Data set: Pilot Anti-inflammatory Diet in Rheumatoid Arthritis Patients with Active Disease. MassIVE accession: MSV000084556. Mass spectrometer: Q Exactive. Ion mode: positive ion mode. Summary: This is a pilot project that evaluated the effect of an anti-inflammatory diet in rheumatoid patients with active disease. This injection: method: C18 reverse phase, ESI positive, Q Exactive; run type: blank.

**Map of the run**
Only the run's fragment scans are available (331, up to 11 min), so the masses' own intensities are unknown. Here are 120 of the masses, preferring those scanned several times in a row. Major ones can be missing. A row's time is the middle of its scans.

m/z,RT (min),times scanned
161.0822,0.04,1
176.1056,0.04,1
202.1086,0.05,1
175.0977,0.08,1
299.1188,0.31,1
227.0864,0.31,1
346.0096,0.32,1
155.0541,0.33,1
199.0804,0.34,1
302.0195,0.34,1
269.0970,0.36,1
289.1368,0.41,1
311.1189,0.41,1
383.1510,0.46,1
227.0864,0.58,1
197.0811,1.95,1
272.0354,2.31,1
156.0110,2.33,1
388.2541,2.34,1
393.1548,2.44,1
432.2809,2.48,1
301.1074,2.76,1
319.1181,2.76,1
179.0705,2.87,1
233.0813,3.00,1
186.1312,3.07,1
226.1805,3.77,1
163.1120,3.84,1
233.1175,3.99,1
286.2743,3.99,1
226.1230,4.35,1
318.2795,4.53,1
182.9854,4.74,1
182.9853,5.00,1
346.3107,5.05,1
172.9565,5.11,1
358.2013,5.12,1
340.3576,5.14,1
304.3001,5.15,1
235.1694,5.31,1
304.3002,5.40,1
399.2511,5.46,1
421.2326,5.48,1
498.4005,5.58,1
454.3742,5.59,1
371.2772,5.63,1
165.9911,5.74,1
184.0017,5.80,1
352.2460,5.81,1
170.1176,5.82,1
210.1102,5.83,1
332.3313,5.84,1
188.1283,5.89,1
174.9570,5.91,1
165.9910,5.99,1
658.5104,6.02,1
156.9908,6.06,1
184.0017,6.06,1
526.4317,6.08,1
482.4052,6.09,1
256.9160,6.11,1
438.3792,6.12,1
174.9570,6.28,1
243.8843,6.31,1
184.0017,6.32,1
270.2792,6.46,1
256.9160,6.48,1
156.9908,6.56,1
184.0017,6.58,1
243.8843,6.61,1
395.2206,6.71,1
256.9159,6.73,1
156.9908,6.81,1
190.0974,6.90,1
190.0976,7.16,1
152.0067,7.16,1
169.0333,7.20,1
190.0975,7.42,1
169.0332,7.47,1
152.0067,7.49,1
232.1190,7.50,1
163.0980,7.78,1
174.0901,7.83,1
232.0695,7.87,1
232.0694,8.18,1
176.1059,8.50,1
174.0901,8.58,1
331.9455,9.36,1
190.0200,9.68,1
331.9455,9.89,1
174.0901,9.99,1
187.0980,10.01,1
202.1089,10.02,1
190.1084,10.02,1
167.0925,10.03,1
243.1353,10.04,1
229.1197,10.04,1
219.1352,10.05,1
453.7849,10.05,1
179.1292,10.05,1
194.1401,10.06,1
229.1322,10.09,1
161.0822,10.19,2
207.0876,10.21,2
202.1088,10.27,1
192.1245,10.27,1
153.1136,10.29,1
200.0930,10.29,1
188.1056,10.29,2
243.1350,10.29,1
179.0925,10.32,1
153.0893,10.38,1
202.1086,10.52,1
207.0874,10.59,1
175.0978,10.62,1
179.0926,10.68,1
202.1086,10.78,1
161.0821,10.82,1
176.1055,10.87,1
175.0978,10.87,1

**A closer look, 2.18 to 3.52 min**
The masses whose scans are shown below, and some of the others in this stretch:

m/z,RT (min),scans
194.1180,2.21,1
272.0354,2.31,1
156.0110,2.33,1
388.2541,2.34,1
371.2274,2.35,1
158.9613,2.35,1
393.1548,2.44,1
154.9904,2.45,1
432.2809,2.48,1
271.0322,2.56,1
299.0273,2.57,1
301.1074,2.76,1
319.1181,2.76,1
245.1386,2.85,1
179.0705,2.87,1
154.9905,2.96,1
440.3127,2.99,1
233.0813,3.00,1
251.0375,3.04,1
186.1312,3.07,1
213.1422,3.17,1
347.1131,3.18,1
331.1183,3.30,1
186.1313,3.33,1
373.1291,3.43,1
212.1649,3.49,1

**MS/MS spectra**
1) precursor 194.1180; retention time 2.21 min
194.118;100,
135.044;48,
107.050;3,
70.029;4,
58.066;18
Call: Tentatively (4-carboxyphenyl)methyl-trimethylazanium, C[N+](C)(C)Cc1ccc(C(=O)O)cc1 (C11H16NO2, [M]+). (p = 0.57).
Candidates for C11H16NO2 [M]+, with the chance of each:
- (4-carboxyphenyl)methyl-trimethylazanium, C[N+](C)(C)Cc1ccc(C(=O)O)cc1: 0.57
- (3-carboxyphenyl)methyl-trimethylazanium, C[N+](C)(C)Cc1cccc(C(=O)O)c1: 0.06
- none of these: 0.37
Fragment ions:
- m/z 194.118 C11H16NO2+ (precursor)
- m/z 135.044 C8H7O2+
- m/z 107.050 C7H7O+
- m/z 70.029 C3H4NO+
- m/z 58.066 C3H8N+

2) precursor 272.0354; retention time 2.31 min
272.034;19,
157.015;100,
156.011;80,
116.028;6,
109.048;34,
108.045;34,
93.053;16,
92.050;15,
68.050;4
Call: Best ion formula, uncertain: C12H11NNaO3S+.

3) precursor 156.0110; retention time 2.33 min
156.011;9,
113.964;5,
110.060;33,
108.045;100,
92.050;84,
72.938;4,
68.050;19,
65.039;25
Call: [M+H-H2O]+ of C6H7NO3S, probably Sulfanilic acid, Nc1ccc(S(=O)(=O)O)cc1. (p = 0.86). Likely class: Benzene and substituted derivatives.
Candidates for C6H7NO3S [M+H-H2O]+, with the chance of each:
- Sulfanilic acid, Nc1ccc(S(=O)(=O)O)cc1: 0.86
- none of these: 0.14
Fragment ions:
- m/z 156.011 C6H6NO2S+ (precursor)
- m/z 113.964 C3NO2S+
- m/z 108.045 C6H6NO+
- m/z 92.050 C6H6N+
- m/z 68.050 C4H6N+
- m/z 65.039 C5H5+

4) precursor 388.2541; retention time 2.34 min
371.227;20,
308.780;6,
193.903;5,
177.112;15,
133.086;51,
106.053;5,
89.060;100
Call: [M+NH4]+ of C16H34O9, probably Octaethylene glycol, OCCOCCOCCOCCOCCOCCOCCOCCO. (p = 0.89). Likely class: Organooxygen compounds.
Candidates for C16H34O9 [M+NH4]+, with the chance of each:
- Octaethylene glycol, OCCOCCOCCOCCOCCOCCOCCOCCO: 0.89
- none of these: 0.11
Fragment ions:
- m/z 177.112 C8H17O4+
- m/z 133.086 C6H13O3+
- m/z 89.060 C4H9O2+

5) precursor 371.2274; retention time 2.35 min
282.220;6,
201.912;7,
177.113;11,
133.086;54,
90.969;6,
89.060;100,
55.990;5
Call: Appears at about the same time as scan 4, and together they fit one molecule, C16H34O9, as [M+NH4]+ there and [M+H]+ here. C16H34O9, seen as [M+H]+; assigned to Octaethylene glycol, OCCOCCOCCOCCOCCOCCOCCOCCO. (p = 0.91). Likely class: Organooxygen compounds.
Candidates for C16H34O9 [M+H]+, with the chance of each:
- Octaethylene glycol, OCCOCCOCCOCCOCCOCCOCCOCCO: 0.91
- none of these: 0.09
Fragment ions:
- m/z 177.113 C8H17O4+
- m/z 133.086 C6H13O3+
- m/z 89.060 C4H9O2+

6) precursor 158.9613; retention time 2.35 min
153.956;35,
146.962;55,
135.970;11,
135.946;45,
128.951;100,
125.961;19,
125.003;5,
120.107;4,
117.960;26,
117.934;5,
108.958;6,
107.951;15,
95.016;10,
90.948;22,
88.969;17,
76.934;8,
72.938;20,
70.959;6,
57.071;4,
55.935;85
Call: Likely salt cluster ion. (p = 0.80)

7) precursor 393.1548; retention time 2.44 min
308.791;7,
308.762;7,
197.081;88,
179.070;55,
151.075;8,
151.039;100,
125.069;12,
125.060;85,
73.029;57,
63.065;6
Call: The ion is C20H25O8+. (p = 1.00). Likely class: Organooxygen compounds.
Fragment ions:
- m/z 197.081 C10H13O4+
- m/z 179.070 C10H11O3+
- m/z 151.075 C9H11O2+
- m/z 151.039 C8H7O3+
- m/z 125.060 C7H9O2+
- m/z 73.029 C3H5O2+

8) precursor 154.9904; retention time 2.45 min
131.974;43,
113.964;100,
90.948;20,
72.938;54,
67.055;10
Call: Likely inorganic or metal-containing ion. (p = 0.80)

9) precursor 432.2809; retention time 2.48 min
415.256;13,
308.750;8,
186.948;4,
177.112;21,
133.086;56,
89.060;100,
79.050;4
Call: [M+NH4]+ of C18H38O10, probably Nonaethylene glycol, OCCOCCOCCOCCOCCOCCOCCOCCOCCO. (p = 0.87). Likely class: Organooxygen compounds.
Candidates for C18H38O10 [M+NH4]+, with the chance of each:
- Nonaethylene glycol, OCCOCCOCCOCCOCCOCCOCCOCCOCCO: 0.87
- none of these: 0.13
Fragment ions:
- m/z 415.256 C18H39O10+
- m/z 177.112 C8H17O4+
- m/z 133.086 C6H13O3+
- m/z 89.060 C4H9O2+

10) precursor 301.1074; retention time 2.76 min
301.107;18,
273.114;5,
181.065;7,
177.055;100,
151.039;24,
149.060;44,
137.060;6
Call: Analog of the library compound (COc1ccc2c(c1)C(=O)CC(c1ccccc1)O2); mass difference +46.0055, +CH2O2. That gives C17H16O5 ([M+H]+). The formula is firmer than the structure.
Fragment ions:
- m/z 301.107 C17H17O5+ (precursor)
- m/z 177.055 C10H9O3+
- m/z 151.039 C8H7O3+
- m/z 149.060 C9H9O2+
- m/z 137.060 C8H9O2+

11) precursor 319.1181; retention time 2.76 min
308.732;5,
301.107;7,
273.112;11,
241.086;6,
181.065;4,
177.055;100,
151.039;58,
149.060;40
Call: Ion C17H19O6+, likely [M+H]+ of C17H18O6; structure open. (p = 1.00).
Candidates for C17H18O6 [M+H]+, with the chance of each:
- COc1cc(C(=O)C(CO)c2ccc(O)c(OC)c2)ccc1O: 0.41
- Erone, COc1cc(C(=O)C(CO)Oc2ccccc2OC)ccc1O: 0.18
- COc1ccc(C(=O)C(O)Cc2ccc(O)c(OC)c2)c(O)c1: 0.07
- COc1ccc(O)c(C(=O)C(CO)c2ccc(OC)c(O)c2)c1: 0.04
- none of these: 0.30
Fragment ions:
- m/z 301.107 C17H17O5+
- m/z 273.112 C16H17O4+
- m/z 241.086 C15H13O3+
- m/z 181.065 C13H9O+
- m/z 177.055 C10H9O3+
- m/z 151.039 C8H7O3+
- m/z 149.060 C9H9O2+

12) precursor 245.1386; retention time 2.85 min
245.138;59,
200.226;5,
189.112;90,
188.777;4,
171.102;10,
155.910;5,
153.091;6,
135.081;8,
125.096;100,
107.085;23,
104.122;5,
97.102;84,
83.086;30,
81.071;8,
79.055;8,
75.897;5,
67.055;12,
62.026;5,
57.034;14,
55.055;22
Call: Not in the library, but it fragments like Diethyl 2-methyl-3-oxosuccinate (CCOC(=O)C(=O)C(C)C(=O)OCC) offset by +42.0470 = +C3H6. That gives C12H20O5 ([M+H]+). The link is tentative.
Fragment ions:
- m/z 245.138 C12H21O5+ (precursor)
- m/z 189.112 C9H17O4+
- m/z 171.102 C9H15O3+
- m/z 153.091 C9H13O2+
- m/z 135.081 C9H11O+
- m/z 125.096 C8H13O+
- m/z 107.085 C8H11+
- m/z 97.102 C7H13+
- m/z 83.086 C6H11+
- m/z 81.071 C6H9+
- m/z 79.055 C6H7+
- m/z 67.055 C5H7+
- m/z 57.034 C3H5O+
- m/z 55.055 C4H7+

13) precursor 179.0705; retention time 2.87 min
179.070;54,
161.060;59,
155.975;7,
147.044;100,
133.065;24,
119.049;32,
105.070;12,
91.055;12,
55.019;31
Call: [M+H]+, C10H10O3, O(C)c1cc(C=CC=O)ccc1O, Coniferyl aldehyde [level 2].
Fragment ions:
- m/z 179.070 C10H11O3+ (precursor)
- m/z 161.060 C10H9O2+
- m/z 147.044 C9H7O2+ coumaroyl acylium
- m/z 133.065 C9H9O+
- m/z 119.049 C8H7O+
- m/z 105.070 C8H9+
- m/z 91.055 C7H7+ benzyl/tropylium
- m/z 55.019 C3H3O+

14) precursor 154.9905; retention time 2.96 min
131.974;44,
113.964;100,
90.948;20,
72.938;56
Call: Likely inorganic or metal-containing ion. (p = 0.80)

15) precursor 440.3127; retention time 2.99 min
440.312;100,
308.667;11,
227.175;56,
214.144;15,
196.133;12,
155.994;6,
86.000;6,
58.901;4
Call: Candidate ion formulas, none certain: C23H42N3O5+, score 0.34. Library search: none.

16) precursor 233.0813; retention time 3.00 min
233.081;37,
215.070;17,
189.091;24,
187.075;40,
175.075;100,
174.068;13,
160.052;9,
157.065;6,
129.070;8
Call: Ion C13H13O4+, likely [M+H]+ of C13H12O4; structure open. (p = 0.94).
Fragment ions:
- m/z 233.081 C13H13O4+ (precursor)
- m/z 215.070 C13H11O3+
- m/z 189.091 C12H13O2+
- m/z 187.075 C12H11O2+
- m/z 175.075 C11H11O2+
- m/z 174.068 C11H10O2+•
- m/z 157.065 C11H9O+
- m/z 129.070 C10H9+

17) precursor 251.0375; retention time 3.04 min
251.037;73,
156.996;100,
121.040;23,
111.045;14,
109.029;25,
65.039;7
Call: C12H10O4S, seen as [M+H]+. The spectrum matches Bisphenol S, O=S(=O)(c1ccc(O)cc1)c1ccc(O)cc1 (MSI level 2).
Fragment ions:
- m/z 251.037 C12H11O4S+ (precursor)
- m/z 156.996 C6H5O3S+
- m/z 111.045 C6H7O2+
- m/z 109.029 C6H5O2+
- m/z 65.039 C5H5+

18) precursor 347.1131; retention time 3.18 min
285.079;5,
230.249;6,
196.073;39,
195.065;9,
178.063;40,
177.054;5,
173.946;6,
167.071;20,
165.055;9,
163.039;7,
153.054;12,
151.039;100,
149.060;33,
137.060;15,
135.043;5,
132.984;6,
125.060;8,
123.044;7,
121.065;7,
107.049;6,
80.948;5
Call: Ion C18H19O7+, likely [M+H]+ of C18H18O7; structure open. (p = 0.92).
Candidates for C18H18O7 [M+H]+, with the chance of each:
- COc1cc(C(=O)C(CO)Oc2ccc(C=O)cc2OC)ccc1O (in silico): 0.16
- none of these: 0.84
Fragment ions:
- m/z 196.073 C10H12O4+•
- m/z 195.065 C10H11O4+
- m/z 178.063 C10H10O3+•
- m/z 177.054 C10H9O3+
- m/z 167.071 C9H11O3+
- m/z 165.055 C9H9O3+
- m/z 163.039 C9H7O3+
- m/z 153.054 C8H9O3+
- m/z 151.039 C8H7O3+
- m/z 149.060 C9H9O2+
- m/z 137.060 C8H9O2+
- m/z 125.060 C7H9O2+
- m/z 123.044 C7H7O2+
- m/z 121.065 C8H9O+
- m/z 107.049 C7H7O+

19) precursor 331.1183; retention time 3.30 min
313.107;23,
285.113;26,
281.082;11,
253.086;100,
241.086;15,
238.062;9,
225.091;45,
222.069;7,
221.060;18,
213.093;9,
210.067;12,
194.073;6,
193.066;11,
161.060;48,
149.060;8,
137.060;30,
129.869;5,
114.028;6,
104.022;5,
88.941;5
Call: Ion C18H19O6+, likely [M+H]+ of C18H18O6; structure open. (p = 0.96).
Candidates for C18H18O6 [M+H]+, with the chance of each:
- Ficusal, COc1cc(C2Oc3c(OC)cc(C=O)cc3C2CO)ccc1O: 0.34
- COc1cc(O)cc(C2Oc3c(OC)cc(C=O)cc3C2CO)c1: 0.05
- 3,4-bis(4-hydroxy-3-methoxyphenyl)oxolan-2-one, COc1cc(C2COC(=O)C2c2ccc(O)c(OC)c2)ccc1O: 0.05
- none of these: 0.56
Fragment ions:
- m/z 313.107 C18H17O5+
- m/z 285.113 C17H17O4+
- m/z 281.082 C17H13O4+
- m/z 253.086 C16H13O3+
- m/z 241.086 C15H13O3+
- m/z 225.091 C15H13O2+
- m/z 221.060 C15H9O2+
- m/z 210.067 C14H10O2+•
- m/z 193.066 C14H9O+
- m/z 161.060 C10H9O2+
- m/z 149.060 C9H9O2+
- m/z 137.060 C8H9O2+

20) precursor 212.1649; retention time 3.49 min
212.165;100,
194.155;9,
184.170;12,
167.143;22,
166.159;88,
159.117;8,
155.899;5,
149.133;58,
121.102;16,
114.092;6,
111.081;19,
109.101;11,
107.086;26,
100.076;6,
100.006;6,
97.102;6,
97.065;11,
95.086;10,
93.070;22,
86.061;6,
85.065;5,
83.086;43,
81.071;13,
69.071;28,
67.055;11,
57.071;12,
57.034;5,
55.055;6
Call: The ion is C12H22NO2+. (p = 1.00).
Candidates, with the chance of each:
- azacyclotridecane-2,13-dione, O=C1CCCCCCCCCCC(=O)N1 as [M+H]+: 0.16
- 12-amino-12-oxododecanoic acid, NC(=O)CCCCCCCCCCC(=O)O as [M+H-H2O]+ (in silico): 0.09
- none of these: 0.75
Fragment ions:
- m/z 212.165 C12H22NO2+ (precursor)
- m/z 194.155 C12H20NO+
- m/z 184.170 C11H22NO+
- m/z 167.143 C11H19O+
- m/z 166.159 C11H20N+
- m/z 159.117 C12H15+
- m/z 149.133 C11H17+
- m/z 121.102 C9H13+
- m/z 114.092 C6H12NO+
- m/z 111.081 C7H11O+
- m/z 109.101 C8H13+
- m/z 107.086 C8H11+
- m/z 100.076 C5H10NO+
- m/z 97.102 C7H13+
- m/z 97.065 C6H9O+
- m/z 95.086 C7H11+
- m/z 93.070 C7H9+
- m/z 86.061 C4H8NO+
- m/z 85.065 C5H9O+
- m/z 83.086 C6H11+
- m/z 81.071 C6H9+
- m/z 69.071 C5H9+
- m/z 67.055 C5H7+
- m/z 57.071 C4H9+
- m/z 57.034 C3H5O+
- m/z 55.055 C4H7+

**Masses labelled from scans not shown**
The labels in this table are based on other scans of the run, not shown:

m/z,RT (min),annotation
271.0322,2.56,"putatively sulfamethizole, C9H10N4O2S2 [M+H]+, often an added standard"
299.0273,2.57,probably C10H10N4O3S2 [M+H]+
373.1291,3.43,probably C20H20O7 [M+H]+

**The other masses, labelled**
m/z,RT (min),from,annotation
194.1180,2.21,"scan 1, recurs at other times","tentatively (4-carboxyphenyl)methyl-trimethylazanium, C11H16NO2 [M]+, usually a lab contaminant (perhaps background, or a peak's tail)"
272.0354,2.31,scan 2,tentatively C12H11NNaO3S+
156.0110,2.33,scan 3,"likely Sulfanilic acid, C6H7NO3S [M+H-H2O]+, usually a lab contaminant"
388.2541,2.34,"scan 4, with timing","probably [M+NH4]+ of the molecule that gives 371.2274 (Octaethylene glycol), usually a lab contaminant"
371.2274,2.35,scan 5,"Octaethylene glycol, C16H34O9 [M+H]+, usually a lab contaminant"
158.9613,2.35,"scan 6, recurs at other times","probably a salt cluster ion (perhaps background, or a peak's tail)"
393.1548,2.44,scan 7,C20H25O8+
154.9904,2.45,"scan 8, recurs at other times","probably an inorganic or metal-containing ion (perhaps background, or a peak's tail)"
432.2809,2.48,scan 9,"likely Nonaethylene glycol, C18H38O10 [M+NH4]+, usually a lab contaminant"
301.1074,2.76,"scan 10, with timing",probably [M+H-H2O]+ of the molecule that gives 319.1181 (C17H18O6)
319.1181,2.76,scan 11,probably C17H18O6 [M+H]+
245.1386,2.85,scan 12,probably C12H20O5 [M+H]+
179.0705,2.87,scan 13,"putatively Coniferyl aldehyde, C10H10O3 [M+H]+"
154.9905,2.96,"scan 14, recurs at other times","probably an inorganic or metal-containing ion (perhaps background, or a peak's tail)"
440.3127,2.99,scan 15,unlabelled
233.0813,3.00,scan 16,probably C13H12O4 [M+H]+
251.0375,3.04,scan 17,"putatively Bisphenol S, C12H10O4S [M+H]+, usually a lab contaminant"
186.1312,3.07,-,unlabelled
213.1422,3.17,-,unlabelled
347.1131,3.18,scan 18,probably C18H18O7 [M+H]+
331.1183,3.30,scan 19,probably C18H18O6 [M+H]+
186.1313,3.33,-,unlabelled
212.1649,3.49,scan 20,C12H22NO2+

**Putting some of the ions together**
- At 2.35 min, 2 masses probably come from one molecule, Octaethylene glycol (C16H34O9), usually a lab contaminant: 371.2274 [M+H]+ and 388.2541 [M+NH4]+.
- At 2.76 min, 2 masses probably come from one molecule, C17H18O6: 319.1181 [M+H]+ and 301.1074 [M+H-H2O]+.